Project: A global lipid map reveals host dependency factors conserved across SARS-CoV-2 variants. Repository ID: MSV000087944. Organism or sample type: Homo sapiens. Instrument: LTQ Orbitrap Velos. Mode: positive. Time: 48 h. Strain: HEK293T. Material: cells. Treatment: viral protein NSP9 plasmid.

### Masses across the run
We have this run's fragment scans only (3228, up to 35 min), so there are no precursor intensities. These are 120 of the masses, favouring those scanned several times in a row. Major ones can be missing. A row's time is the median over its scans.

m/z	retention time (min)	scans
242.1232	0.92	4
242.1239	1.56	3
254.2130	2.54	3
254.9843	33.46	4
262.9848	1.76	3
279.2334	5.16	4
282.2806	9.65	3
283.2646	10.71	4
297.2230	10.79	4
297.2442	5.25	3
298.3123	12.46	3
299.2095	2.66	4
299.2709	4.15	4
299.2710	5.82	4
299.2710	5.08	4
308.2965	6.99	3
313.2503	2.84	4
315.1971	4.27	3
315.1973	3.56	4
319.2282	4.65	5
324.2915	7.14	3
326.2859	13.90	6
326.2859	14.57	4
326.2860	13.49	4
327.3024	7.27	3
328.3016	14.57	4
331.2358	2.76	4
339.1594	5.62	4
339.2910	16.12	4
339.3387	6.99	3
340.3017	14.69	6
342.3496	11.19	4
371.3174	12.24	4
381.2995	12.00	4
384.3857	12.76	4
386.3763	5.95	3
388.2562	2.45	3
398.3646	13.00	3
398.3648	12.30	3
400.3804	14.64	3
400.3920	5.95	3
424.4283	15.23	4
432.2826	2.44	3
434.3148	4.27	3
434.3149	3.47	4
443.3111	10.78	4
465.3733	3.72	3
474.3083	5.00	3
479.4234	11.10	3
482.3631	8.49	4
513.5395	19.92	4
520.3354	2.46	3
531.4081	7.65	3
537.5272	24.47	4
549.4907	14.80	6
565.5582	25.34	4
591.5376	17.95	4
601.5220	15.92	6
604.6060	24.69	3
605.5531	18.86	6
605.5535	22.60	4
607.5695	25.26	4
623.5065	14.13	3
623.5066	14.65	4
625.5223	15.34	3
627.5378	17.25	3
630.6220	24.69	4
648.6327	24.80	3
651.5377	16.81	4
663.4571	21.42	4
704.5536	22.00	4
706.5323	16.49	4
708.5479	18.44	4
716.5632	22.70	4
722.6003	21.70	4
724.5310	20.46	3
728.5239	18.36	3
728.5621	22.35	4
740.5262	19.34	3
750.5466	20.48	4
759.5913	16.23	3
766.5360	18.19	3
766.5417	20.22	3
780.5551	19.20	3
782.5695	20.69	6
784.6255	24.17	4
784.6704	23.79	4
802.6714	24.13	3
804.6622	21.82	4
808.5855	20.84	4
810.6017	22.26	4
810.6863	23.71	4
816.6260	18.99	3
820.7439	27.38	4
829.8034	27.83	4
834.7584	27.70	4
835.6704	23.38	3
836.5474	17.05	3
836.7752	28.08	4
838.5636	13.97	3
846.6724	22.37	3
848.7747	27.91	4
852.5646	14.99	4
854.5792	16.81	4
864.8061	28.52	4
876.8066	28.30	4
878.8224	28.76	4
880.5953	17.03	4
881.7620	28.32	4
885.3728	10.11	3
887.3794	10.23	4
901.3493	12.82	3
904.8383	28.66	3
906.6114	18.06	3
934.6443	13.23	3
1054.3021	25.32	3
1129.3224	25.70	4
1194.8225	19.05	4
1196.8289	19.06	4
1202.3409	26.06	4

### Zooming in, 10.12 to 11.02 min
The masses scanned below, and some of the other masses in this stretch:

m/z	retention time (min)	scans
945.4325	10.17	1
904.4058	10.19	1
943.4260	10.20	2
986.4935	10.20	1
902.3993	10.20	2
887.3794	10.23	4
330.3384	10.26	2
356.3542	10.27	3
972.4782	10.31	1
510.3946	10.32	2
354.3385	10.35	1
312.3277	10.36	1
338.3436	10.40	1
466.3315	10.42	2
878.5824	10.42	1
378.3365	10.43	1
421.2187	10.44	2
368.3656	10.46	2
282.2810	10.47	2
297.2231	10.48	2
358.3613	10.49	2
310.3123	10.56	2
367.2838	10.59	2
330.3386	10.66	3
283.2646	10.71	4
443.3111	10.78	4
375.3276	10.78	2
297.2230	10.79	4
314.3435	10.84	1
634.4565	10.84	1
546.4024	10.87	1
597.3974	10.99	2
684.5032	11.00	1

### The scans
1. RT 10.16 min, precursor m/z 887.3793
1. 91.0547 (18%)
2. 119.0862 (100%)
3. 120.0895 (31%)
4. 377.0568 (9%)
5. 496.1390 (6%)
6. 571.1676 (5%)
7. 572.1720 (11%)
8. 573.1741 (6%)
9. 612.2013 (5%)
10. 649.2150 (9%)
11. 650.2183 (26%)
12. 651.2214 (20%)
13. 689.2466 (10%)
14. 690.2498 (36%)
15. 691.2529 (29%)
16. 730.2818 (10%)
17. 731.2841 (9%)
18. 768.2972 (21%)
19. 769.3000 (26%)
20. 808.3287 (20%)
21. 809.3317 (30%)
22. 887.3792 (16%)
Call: Tentative composition C53H59O8P2+. What was isolated is the M+2 isotope of that ion. Confidence 0.71.

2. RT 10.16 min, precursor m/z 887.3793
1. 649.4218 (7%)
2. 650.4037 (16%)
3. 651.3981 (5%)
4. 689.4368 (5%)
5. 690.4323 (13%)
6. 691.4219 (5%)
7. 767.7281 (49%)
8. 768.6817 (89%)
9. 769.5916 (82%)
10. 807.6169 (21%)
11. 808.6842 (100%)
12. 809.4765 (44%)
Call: Tentative composition C53H59O8P2+. What was isolated is the M+2 isotope of that ion.

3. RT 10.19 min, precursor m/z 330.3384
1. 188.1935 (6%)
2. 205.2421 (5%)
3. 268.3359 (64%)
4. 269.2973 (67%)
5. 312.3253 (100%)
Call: Tentative composition C20H44NO2+.

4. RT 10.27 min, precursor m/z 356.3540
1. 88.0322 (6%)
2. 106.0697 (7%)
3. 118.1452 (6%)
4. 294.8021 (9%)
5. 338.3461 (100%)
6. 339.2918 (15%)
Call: Tentative composition C22H46NO2+.

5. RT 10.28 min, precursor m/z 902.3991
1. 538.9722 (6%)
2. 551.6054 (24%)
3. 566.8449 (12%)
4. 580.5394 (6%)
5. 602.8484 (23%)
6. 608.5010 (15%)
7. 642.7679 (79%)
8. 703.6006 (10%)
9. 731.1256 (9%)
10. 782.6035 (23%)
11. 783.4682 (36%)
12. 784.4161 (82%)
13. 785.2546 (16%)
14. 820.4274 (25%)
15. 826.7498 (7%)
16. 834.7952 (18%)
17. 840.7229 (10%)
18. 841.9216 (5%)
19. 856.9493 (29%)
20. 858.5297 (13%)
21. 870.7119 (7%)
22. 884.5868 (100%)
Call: Tentative composition C53H62NO8P2+. This ion alone may not settle the call. Much of the strong signal is not assigned to this ion.

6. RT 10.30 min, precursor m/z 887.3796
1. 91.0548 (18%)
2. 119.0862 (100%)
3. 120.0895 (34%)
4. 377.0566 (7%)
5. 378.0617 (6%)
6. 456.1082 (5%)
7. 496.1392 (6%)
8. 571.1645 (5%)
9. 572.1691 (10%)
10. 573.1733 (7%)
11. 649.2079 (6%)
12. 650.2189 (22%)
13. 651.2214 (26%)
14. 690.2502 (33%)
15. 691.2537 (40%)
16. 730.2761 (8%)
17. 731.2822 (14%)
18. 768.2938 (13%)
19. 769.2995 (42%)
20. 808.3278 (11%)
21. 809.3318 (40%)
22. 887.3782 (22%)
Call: Tentative composition C53H59O8P2+. What was isolated is the M+2 isotope of that ion.

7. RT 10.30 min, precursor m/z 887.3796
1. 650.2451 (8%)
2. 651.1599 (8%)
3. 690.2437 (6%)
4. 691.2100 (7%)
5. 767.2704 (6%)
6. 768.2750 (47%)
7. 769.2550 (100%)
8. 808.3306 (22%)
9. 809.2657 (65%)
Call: Tentatively CC(C)(c1ccccc1)c1ccc(OP2(=O)OCC3(CO2)COP(=O)(Oc2ccc(C(C)(C)c4ccccc4)cc2C(C)(C)c2ccccc2)OC3)c(C(C)(C)c2ccccc2)c1 (C53H58O8P2, [M+H]+). What was isolated is the M+2 isotope of that ion. Confidence 0.63.

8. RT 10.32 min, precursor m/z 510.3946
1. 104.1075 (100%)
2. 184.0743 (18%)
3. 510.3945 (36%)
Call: Tentatively the lipid LPC O-18:0 (C26H56NO6P, [M+H]+). Confidence 0.67.
Assigned peaks: 104.1075 C5H14NO+; 184.0743 C5H15NO4P+; 510.3945 C26H57NO6P+ precursor

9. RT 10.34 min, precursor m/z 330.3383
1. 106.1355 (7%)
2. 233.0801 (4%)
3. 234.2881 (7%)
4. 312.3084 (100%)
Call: Tentative composition C20H44NO2+. Much of the strong signal is not assigned to this ion.

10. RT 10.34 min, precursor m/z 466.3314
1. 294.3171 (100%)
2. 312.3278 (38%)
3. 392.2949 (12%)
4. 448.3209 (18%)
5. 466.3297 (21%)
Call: Ion C23H49NO6P+, likely [M+H]+ of C23H48NO6P; structure open. Confidence 0.98.
Assigned peaks: 294.3171 C20H40N+; 312.3278 C20H42NO+; 392.2949 C20H43NO4P+ loss of C3H6O2; 448.3209 C23H47NO5P+ loss of H2O; 466.3297 C23H49NO6P+ precursor

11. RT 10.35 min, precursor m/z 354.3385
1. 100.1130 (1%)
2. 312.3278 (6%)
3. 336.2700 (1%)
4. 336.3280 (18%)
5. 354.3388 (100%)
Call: Ion C22H44NO2+, likely [M+H]+ of C22H43NO2; structure open. Confidence 0.72.
Assigned peaks: 100.1130 C6H14N+; 312.3278 C20H42NO+ loss of C2H2O; 336.3280 C22H42NO+ loss of H2O; 354.3388 C22H44NO2+ precursor

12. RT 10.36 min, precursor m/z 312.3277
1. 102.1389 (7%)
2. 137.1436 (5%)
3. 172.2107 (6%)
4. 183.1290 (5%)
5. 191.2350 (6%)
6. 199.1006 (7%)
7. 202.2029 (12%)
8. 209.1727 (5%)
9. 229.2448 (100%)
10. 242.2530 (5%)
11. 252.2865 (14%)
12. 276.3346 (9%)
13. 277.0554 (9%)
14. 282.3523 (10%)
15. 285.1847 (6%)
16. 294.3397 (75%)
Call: Tentative composition C20H42NO+. This scan alone may not settle the call. Much of the strong signal is not assigned to this ion.

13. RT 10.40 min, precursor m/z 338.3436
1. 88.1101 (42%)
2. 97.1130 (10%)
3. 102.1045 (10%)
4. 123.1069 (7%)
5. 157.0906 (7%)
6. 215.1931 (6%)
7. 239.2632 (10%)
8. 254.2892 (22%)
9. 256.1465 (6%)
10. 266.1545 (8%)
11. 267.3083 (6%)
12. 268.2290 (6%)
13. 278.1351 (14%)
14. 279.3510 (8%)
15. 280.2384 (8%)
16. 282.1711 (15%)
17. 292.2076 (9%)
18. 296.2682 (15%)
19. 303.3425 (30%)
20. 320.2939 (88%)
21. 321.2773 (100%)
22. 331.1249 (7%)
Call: Tentative composition C22H44NO+. This scan alone may not settle the call. Much of the strong signal is not assigned to this ion.

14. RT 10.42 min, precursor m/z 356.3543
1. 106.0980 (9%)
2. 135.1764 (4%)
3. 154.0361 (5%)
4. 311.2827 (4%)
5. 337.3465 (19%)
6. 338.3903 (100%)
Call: Tentative composition C22H46NO2+. Much of the strong signal is not assigned to this ion.

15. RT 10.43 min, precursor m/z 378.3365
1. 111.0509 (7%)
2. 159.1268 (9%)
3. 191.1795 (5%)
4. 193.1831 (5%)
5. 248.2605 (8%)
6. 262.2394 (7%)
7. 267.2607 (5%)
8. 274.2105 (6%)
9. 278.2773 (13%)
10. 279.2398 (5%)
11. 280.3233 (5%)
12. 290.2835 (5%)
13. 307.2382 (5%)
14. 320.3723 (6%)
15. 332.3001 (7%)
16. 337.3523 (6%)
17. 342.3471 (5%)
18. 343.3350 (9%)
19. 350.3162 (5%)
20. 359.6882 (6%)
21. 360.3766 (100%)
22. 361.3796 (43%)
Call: Tentative composition C22H45NNaO2+. This ion alone may not settle the call. Much of the strong signal is not assigned to this ion.

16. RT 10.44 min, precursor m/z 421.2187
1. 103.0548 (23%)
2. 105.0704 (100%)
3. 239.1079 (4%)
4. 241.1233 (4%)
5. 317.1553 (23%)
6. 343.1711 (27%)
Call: Formula candidates: C30H29O2+, score 0.82. Under C30H29O2+: assigned ions: 343.1711 C24H23O2+, 317.1553 C22H21O2+, 241.1233 C16H17O2+, 239.1079 C16H15O2+, 105.0704 C8H9+, 103.0548 C8H7+. Mass differences fit C6H6 to 343.1711.

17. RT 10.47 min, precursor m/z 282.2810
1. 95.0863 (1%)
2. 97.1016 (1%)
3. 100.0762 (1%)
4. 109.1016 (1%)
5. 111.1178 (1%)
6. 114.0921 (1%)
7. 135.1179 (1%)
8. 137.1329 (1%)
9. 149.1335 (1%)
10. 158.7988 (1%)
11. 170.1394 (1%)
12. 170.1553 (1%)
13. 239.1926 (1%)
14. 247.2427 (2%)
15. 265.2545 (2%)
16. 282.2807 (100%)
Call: Tentatively the lipid FA 18:1 amide (C18H35NO, [M+H]+). Confidence 0.51.
Assigned peaks: 95.0863 C7H11+; 97.1016 C7H13+; 100.0762 C5H10NO+; 109.1016 C8H13+; 111.1178 C8H15+; 114.0921 C6H12NO+; 135.1179 C10H15+; 137.1329 C10H17+; 149.1335 C11H17+; 170.1553 C10H20NO+; 247.2427 C18H31+ loss of H2O + NH3; 265.2545 C18H33O+ loss of NH3; 282.2807 C18H36NO+ precursor

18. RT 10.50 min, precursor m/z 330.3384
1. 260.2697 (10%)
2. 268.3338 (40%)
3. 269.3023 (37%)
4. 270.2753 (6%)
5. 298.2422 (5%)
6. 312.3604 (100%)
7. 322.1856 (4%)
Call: Tentative composition C20H44NO2+. This scan alone may not settle the call. Much of the strong signal is not assigned to this ion.

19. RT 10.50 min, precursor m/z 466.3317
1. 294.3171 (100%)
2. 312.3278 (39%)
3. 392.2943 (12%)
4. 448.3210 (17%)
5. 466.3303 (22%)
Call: Ion C23H49NO6P+, likely [M+H]+ of C23H48NO6P; structure open. Confidence 0.98.
Assigned peaks: 294.3171 C20H40N+; 312.3278 C20H42NO+; 392.2943 C20H43NO4P+ loss of C3H6O2; 448.3210 C23H47NO5P+ loss of H2O; 466.3303 C23H49NO6P+ precursor

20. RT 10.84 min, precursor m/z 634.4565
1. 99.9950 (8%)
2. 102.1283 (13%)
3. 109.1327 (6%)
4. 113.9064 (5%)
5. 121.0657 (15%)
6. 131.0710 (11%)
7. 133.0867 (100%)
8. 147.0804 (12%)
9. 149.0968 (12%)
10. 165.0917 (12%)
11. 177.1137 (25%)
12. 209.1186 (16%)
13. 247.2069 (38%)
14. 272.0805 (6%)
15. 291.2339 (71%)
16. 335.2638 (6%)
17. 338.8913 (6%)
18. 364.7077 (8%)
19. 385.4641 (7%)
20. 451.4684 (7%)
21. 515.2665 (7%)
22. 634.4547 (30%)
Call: [M+NH4]+ of C33H60O10: Nonoxynol-9, CCCCCCCCCc1ccc(OCCOCCOCCOCCOCCOCCOCCOCCOCCO)cc1, or an isomer much like it. Confidence 0.98. Likely class: Phenol ethers.
Assigned peaks: 121.0657 C8H9O+; 131.0710 C6H11O3+; 133.0867 C6H13O3+; 147.0804 C10H11O+; 149.0968 C10H13O+; 165.0917 C10H13O2+; 177.1137 C8H17O4+; 209.1186 C12H17O3+; 247.2069 C17H27O+; 291.2339 C19H31O2+; 634.4547 C33H64NO10+ precursor
Chance of each structure for C33H60O10 [M+NH4]+: Nonoxynol-9, CCCCCCCCCc1ccc(OCCOCCOCCOCCOCCOCCOCCOCCOCCO)cc1, p=0.32; CCC(C)CC(C)(CC)c1ccc(OCCOCCOCCOCCOCCOCCOCCOCCOCCO)cc1, p=0.06; CCC(C)CCC(CC)c1ccc(OCCOCCOCCOCCOCCOCCOCCOCCOCCO)cc1, p=0.05; CCCCCCC(C)(C)c1ccc(OCCOCCOCCOCCOCCOCCOCCOCCOCCO)cc1, p=0.04; something else, p=0.53

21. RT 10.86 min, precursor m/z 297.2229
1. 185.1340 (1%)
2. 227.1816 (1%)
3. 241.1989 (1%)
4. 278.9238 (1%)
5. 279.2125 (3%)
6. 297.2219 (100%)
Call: The ion is C21H29O+. Confidence 0.97.
Assigned peaks: 185.1340 C14H17+; 227.1816 C17H23+ loss of C4H6O; 279.2125 C21H27+ loss of H2O; 297.2219 C21H29O+ precursor

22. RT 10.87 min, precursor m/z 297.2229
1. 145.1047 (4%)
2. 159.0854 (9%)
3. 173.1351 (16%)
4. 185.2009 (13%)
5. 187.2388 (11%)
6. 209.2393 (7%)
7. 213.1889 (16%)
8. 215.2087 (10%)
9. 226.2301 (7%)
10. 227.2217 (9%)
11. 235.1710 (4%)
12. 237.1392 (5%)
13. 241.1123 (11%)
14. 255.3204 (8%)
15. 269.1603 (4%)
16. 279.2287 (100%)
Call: The ion is C21H29O+. This scan alone may not settle the call. Much of the strong signal is not assigned to this ion.

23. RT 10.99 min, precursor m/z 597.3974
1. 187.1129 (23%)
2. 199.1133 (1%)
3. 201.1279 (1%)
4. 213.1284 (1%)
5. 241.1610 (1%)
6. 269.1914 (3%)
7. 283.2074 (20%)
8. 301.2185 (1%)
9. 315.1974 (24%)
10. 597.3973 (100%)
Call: The ion is C40H53O4+. Confidence 0.98.
Assigned peaks: 187.1129 C13H15O+; 199.1133 C14H15O+; 201.1279 C14H17O+; 213.1284 C15H17O+; 241.1610 C17H21O+; 269.1914 C19H25O+; 283.2074 C20H27O+; 301.2185 C20H29O2+; 315.1974 C20H27O3+; 597.3973 C40H53O4+ precursor

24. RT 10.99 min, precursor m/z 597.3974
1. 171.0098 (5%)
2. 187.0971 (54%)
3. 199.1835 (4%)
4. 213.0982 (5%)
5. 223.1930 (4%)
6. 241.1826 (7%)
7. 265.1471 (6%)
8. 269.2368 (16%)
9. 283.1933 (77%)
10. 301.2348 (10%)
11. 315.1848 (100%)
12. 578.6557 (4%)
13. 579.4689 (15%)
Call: The ion is C40H53O4+. This scan alone may not settle the call. Much of the strong signal is not assigned to this ion.

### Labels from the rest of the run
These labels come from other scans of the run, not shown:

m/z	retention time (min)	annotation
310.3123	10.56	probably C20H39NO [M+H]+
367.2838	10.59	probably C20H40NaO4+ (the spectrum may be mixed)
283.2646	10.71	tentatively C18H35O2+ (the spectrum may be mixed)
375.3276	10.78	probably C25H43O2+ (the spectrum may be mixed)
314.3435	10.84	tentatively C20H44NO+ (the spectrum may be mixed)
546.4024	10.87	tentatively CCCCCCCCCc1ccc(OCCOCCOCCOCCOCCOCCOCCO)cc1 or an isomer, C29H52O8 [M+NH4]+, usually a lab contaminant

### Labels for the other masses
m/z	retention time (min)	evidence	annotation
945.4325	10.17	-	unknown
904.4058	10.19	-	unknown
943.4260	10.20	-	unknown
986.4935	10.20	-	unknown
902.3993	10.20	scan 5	tentatively C53H62NO8P2+ (the spectrum may be mixed)
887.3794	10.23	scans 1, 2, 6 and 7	perhaps an isotope peak of C53H59O8P2+
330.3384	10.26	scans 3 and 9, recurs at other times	tentatively C20H44NO2+ (perhaps background, or a peak's tail)
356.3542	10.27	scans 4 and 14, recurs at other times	tentatively C22H46NO2+ (perhaps background, or a peak's tail)
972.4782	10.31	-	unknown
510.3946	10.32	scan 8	tentatively LPC O-18:0, C26H56NO6P [M+H]+
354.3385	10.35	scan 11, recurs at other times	probably C22H43NO2 [M+H]+ (perhaps background, or a peak's tail)
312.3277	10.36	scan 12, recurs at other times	tentatively C20H42NO+ (the spectrum may be mixed) (perhaps background, or a peak's tail)
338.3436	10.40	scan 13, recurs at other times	tentatively C22H44NO+ (the spectrum may be mixed) (perhaps background, or a peak's tail)
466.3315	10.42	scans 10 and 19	probably C23H48NO6P [M+H]+
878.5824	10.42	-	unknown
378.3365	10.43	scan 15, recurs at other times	tentatively C22H45NNaO2+ (the spectrum may be mixed) (perhaps background, or a peak's tail)
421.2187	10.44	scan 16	unknown
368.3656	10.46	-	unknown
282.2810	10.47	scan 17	tentatively FA 18:1 amide, C18H35NO [M+H]+, usually a lab contaminant
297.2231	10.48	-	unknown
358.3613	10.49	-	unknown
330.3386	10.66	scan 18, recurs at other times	tentatively C20H44NO2+ (the spectrum may be mixed) (perhaps background, or a peak's tail)
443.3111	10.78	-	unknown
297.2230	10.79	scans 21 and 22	C21H29O+
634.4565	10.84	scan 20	Nonoxynol-9 or an isomer, C33H60O10 [M+NH4]+, usually a lab contaminant
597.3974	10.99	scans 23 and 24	C40H53O4+
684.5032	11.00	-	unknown